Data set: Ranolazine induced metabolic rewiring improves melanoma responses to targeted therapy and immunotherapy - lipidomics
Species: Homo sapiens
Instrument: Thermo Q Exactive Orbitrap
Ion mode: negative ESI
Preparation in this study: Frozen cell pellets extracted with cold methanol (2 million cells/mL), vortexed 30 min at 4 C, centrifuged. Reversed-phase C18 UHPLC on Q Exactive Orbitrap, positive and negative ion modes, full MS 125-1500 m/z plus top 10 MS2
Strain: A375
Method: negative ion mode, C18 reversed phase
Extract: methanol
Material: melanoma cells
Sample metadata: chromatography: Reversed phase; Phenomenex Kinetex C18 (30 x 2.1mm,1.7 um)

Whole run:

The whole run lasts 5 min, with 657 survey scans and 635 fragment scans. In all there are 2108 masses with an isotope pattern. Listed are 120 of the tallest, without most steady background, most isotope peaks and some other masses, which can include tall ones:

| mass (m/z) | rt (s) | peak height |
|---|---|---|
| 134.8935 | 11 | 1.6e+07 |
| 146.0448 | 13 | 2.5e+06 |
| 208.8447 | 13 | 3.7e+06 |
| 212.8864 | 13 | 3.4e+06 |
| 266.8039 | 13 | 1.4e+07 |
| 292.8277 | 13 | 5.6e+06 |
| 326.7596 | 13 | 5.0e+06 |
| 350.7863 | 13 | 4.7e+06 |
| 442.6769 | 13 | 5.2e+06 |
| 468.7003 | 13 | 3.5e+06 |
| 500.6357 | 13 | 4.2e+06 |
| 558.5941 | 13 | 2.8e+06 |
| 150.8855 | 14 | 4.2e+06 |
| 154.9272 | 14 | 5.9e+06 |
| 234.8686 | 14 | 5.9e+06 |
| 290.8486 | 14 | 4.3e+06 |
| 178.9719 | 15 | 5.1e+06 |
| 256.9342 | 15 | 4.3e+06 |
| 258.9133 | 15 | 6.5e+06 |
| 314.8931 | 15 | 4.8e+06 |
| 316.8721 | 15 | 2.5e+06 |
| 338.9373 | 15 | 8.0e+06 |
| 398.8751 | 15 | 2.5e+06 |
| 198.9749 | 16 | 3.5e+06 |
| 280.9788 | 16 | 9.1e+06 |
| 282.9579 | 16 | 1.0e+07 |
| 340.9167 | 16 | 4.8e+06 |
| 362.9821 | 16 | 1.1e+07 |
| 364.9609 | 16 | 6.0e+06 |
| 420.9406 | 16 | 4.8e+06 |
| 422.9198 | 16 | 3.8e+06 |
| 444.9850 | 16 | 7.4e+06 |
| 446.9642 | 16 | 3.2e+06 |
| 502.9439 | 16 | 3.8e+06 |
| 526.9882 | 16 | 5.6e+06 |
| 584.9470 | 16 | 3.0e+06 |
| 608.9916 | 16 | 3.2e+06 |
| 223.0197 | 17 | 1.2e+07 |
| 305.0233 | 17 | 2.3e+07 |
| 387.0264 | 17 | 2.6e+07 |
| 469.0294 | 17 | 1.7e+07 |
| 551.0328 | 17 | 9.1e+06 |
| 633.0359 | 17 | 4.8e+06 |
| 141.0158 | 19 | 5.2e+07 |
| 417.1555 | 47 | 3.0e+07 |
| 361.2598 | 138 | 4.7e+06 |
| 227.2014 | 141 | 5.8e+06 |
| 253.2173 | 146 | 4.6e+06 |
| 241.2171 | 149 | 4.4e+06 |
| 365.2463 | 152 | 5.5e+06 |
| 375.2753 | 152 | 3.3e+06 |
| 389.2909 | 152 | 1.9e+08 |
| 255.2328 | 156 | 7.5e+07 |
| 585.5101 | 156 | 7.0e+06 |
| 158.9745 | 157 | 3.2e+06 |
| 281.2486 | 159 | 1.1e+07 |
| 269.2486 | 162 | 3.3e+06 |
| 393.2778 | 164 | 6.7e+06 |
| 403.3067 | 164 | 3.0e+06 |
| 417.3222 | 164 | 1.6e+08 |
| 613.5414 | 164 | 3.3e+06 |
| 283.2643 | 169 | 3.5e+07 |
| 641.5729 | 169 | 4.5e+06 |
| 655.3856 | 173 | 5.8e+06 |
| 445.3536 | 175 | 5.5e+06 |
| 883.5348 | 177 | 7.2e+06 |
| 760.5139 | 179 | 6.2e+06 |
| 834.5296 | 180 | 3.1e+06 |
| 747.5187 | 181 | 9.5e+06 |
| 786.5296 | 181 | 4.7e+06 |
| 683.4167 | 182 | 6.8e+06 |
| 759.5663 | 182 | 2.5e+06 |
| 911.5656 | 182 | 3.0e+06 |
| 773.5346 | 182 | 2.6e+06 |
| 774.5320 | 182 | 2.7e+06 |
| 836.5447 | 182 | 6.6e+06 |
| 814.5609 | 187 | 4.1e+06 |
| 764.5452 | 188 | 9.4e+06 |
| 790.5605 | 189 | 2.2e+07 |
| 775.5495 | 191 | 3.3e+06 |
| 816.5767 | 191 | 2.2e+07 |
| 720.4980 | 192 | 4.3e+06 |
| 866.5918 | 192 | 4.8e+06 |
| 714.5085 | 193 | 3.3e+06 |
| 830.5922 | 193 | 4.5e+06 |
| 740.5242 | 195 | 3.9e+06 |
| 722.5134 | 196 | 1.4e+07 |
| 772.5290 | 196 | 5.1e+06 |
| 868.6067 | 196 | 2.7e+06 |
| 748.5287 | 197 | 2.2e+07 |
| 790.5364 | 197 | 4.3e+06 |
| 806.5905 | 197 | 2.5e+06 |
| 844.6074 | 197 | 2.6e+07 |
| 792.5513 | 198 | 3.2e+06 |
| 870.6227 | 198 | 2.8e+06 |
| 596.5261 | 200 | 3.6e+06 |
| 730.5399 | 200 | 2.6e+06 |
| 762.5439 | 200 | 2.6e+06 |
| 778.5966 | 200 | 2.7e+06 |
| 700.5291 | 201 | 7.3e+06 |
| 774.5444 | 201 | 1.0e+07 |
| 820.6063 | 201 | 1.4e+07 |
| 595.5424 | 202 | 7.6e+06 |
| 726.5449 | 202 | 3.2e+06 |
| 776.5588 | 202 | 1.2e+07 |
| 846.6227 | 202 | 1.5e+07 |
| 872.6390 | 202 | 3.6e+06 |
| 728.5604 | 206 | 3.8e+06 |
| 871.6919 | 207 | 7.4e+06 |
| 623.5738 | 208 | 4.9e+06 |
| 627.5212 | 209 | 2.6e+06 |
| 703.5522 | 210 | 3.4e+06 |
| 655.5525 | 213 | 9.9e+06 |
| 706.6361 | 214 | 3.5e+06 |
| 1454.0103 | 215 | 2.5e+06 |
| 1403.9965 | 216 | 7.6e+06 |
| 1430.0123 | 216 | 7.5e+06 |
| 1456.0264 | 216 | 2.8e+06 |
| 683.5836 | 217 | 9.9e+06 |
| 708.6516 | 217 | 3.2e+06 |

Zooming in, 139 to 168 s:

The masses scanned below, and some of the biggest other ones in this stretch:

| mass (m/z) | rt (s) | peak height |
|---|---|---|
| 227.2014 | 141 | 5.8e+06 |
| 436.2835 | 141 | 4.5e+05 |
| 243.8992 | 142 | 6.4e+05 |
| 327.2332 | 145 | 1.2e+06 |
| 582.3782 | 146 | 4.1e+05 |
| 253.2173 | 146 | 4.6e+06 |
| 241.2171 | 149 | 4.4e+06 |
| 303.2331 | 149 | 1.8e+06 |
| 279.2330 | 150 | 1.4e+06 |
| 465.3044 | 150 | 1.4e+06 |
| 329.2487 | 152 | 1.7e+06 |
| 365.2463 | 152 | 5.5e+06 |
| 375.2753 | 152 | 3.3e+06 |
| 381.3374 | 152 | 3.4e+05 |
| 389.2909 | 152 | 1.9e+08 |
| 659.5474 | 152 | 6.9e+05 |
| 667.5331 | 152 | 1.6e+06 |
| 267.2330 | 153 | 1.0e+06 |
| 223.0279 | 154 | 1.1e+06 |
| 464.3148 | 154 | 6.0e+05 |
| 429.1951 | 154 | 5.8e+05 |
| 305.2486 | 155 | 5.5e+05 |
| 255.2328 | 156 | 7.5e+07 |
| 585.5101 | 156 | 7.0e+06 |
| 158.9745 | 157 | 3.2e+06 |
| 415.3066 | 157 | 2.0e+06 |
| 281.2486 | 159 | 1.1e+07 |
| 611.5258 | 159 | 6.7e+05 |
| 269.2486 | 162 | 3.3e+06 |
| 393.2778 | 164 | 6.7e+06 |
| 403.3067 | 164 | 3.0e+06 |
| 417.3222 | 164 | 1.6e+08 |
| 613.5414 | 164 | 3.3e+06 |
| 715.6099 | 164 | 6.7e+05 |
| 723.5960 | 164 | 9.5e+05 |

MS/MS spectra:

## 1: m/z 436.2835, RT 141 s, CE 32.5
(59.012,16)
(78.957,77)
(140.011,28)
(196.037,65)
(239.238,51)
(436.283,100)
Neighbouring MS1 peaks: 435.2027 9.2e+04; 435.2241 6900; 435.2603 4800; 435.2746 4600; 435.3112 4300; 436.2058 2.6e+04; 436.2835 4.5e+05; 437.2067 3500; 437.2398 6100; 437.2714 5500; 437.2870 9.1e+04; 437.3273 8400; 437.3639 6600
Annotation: The ion is C21H43NO6P-. This scan alone may not settle the call.

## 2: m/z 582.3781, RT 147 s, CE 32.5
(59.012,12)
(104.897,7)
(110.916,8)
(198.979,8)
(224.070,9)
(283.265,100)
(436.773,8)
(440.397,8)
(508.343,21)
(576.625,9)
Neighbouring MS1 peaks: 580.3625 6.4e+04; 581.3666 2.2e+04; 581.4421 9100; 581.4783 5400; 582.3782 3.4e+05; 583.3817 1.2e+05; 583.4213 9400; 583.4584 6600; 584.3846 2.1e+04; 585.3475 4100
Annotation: Tentatively the lipid LPC 18:0 (C26H54NO7P, [M+CH3COO]-). This scan alone may not settle the call. (p = 0.62).
Assigned peaks:
- 224.070 C7H15NO5P-
- 283.265 C18H35O2-

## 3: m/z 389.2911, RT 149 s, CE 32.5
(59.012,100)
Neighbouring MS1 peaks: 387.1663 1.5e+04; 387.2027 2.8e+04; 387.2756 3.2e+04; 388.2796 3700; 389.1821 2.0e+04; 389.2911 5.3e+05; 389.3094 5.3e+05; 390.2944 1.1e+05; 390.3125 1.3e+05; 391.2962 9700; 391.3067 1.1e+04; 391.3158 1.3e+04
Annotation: Ion formula probably C21H41O6-. The spectrum may be mixed.

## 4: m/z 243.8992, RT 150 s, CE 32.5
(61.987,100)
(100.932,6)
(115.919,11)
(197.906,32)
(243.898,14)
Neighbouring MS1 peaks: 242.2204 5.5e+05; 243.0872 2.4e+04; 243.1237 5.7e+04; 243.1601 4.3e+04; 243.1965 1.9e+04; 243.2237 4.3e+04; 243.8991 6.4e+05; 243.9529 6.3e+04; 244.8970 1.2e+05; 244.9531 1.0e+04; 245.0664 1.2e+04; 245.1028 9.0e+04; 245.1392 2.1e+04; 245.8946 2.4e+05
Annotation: Reads as inorganic or metal-containing ion. This scan alone may not settle the call. (p = 0.78)

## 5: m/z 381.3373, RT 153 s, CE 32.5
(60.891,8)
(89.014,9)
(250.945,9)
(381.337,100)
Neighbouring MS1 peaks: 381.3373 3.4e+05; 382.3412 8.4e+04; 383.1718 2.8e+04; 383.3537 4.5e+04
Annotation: Ion formula probably C24H45O3-.

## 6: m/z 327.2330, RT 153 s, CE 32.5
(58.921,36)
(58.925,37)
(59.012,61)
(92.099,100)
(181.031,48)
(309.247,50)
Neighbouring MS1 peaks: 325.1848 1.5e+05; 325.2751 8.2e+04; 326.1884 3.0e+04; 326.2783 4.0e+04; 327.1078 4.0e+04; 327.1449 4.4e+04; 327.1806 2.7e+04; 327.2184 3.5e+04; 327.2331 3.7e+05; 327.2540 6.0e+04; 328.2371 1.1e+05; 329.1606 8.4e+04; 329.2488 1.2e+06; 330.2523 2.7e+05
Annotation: Ion formula probably C22H31O2-. Some main peaks are unassigned, so the spectrum may be mixed.

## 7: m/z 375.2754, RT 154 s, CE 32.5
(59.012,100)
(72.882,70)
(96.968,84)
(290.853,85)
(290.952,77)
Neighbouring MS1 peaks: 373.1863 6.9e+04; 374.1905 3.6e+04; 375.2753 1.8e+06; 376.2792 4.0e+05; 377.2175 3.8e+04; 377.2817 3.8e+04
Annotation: Elutes with scan 3, and together they fit one molecule, C19H38O4, as [M+CH3COO]- there and [M+HCOO]- here. The ion is then C20H39O6-.

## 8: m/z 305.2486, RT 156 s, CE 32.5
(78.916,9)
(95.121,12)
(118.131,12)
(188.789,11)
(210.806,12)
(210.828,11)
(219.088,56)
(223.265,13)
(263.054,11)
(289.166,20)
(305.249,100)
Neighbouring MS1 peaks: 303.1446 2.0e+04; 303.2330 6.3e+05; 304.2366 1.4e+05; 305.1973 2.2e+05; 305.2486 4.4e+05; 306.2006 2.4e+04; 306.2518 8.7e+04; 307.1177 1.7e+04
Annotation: Ion formula probably C20H33O2-. Some main peaks are unassigned, so the spectrum may be mixed.

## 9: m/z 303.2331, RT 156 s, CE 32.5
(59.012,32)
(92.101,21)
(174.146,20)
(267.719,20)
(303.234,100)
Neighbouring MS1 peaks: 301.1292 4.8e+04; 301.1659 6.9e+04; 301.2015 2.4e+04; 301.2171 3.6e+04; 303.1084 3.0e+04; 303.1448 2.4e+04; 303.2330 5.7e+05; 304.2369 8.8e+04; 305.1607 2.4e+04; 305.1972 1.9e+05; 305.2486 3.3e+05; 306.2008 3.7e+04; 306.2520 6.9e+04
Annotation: Ion formula probably C20H31O2-.

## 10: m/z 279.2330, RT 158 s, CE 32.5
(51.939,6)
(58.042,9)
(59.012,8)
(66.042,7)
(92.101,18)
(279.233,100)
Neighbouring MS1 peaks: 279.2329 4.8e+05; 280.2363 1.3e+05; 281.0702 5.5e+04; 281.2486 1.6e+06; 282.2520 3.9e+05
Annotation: Ion formula probably C18H31O2-. This scan alone may not settle the call.

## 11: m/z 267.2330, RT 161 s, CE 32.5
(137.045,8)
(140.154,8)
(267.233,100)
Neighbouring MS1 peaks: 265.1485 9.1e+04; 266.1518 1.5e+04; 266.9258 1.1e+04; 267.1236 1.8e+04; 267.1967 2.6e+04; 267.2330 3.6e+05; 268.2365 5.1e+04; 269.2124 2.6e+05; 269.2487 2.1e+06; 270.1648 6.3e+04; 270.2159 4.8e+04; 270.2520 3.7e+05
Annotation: Ion formula probably C17H31O2-. This scan alone may not settle the call.

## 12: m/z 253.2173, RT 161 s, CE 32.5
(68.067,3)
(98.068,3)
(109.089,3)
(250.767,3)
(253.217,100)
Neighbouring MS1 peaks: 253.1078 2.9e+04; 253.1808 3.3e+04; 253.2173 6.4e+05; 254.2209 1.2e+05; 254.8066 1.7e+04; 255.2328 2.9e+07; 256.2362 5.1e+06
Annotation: Ion formula probably C16H29O2-.

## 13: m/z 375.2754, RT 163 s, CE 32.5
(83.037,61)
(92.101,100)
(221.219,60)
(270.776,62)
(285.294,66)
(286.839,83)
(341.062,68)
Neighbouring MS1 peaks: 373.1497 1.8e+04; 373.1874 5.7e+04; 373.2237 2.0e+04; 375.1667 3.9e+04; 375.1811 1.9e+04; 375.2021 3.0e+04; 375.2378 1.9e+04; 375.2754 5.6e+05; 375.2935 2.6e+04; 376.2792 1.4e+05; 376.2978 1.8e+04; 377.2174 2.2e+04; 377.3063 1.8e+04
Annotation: This mass peaks at the same time as that of scan 3, and the two masses fit one molecule, C19H38O4, as [M+CH3COO]- there and [M+HCOO]- here. The ion is then C20H39O6-.

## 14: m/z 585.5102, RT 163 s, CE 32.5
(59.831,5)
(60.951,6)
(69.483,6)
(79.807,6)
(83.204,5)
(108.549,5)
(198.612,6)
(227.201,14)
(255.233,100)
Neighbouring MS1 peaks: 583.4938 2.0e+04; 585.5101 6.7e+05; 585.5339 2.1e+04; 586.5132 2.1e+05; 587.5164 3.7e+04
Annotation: Ion C35H69O6-, likely [M+CH3COO]- of C33H66O4; structure open. (p = 0.76). Class: Glycerolipids.
Assigned peaks:
- 227.201 C14H27O2-
- 255.233 C16H31O2-

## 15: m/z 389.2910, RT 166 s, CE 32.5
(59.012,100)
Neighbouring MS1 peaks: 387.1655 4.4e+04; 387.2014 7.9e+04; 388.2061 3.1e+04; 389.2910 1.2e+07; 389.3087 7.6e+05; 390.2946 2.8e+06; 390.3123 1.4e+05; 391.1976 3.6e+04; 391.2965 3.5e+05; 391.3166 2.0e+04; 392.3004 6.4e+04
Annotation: Ion formula probably C21H41O6-. This scan alone may not settle the call.

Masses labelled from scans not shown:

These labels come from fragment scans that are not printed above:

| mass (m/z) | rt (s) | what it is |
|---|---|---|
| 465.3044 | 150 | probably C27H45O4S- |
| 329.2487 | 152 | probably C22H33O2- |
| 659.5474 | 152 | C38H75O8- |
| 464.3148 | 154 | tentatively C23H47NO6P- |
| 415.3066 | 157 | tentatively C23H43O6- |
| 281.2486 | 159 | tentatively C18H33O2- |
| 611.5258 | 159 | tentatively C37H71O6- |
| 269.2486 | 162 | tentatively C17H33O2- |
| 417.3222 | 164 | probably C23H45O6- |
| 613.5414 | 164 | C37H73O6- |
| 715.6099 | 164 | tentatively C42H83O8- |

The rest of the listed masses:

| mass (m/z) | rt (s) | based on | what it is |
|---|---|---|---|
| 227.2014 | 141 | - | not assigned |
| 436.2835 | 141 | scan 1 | probably C21H43NO6P- |
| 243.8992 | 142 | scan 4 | probably an inorganic or metal-containing ion |
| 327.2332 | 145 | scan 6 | tentatively C22H31O2- (the spectrum may be mixed) |
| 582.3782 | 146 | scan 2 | tentatively LPC 18:0, C26H54NO7P [M+CH3COO]- |
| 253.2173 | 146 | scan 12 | tentatively C16H29O2- |
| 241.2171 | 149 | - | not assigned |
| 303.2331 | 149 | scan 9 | tentatively C20H31O2- |
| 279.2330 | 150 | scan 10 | tentatively C18H31O2- |
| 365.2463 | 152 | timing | probably [M+Cl]- of the molecule that gives 389.2909 (tentatively C19H38O4) |
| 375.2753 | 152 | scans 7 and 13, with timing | probably [M+HCOO]- of the molecule that gives 389.2909 (tentatively C19H38O4) |
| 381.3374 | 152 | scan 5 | tentatively C24H45O3- |
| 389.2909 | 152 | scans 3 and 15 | tentatively C21H41O6- (the spectrum may be mixed), which with 375.2753 and 365.2463 fits [M+CH3COO]- of C19H38O4 |
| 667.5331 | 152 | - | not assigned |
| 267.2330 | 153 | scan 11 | tentatively C17H31O2- |
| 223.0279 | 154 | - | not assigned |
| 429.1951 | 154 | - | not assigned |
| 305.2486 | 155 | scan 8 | tentatively C20H33O2- (the spectrum may be mixed) |
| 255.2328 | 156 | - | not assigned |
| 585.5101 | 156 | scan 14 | probably C33H66O4 [M+CH3COO]- |
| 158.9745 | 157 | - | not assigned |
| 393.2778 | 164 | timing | probably [M+Cl]- of the molecule that gives 417.3222 (C21H42O4) |
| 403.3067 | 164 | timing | probably [M+HCOO]- of the molecule that gives 417.3222 (C21H42O4) |
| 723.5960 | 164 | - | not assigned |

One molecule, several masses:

- At 152 s, 3 masses probably come from one molecule, C19H38O4: 389.2909 [M+CH3COO]-, 375.2753 [M+HCOO]- and 365.2463 [M+Cl]-.
- At 164 s, 3 masses probably come from one molecule, C21H42O4: 417.3222 [M+CH3COO]-, 403.3067 [M+HCOO]- and 393.2778 [M+Cl]-.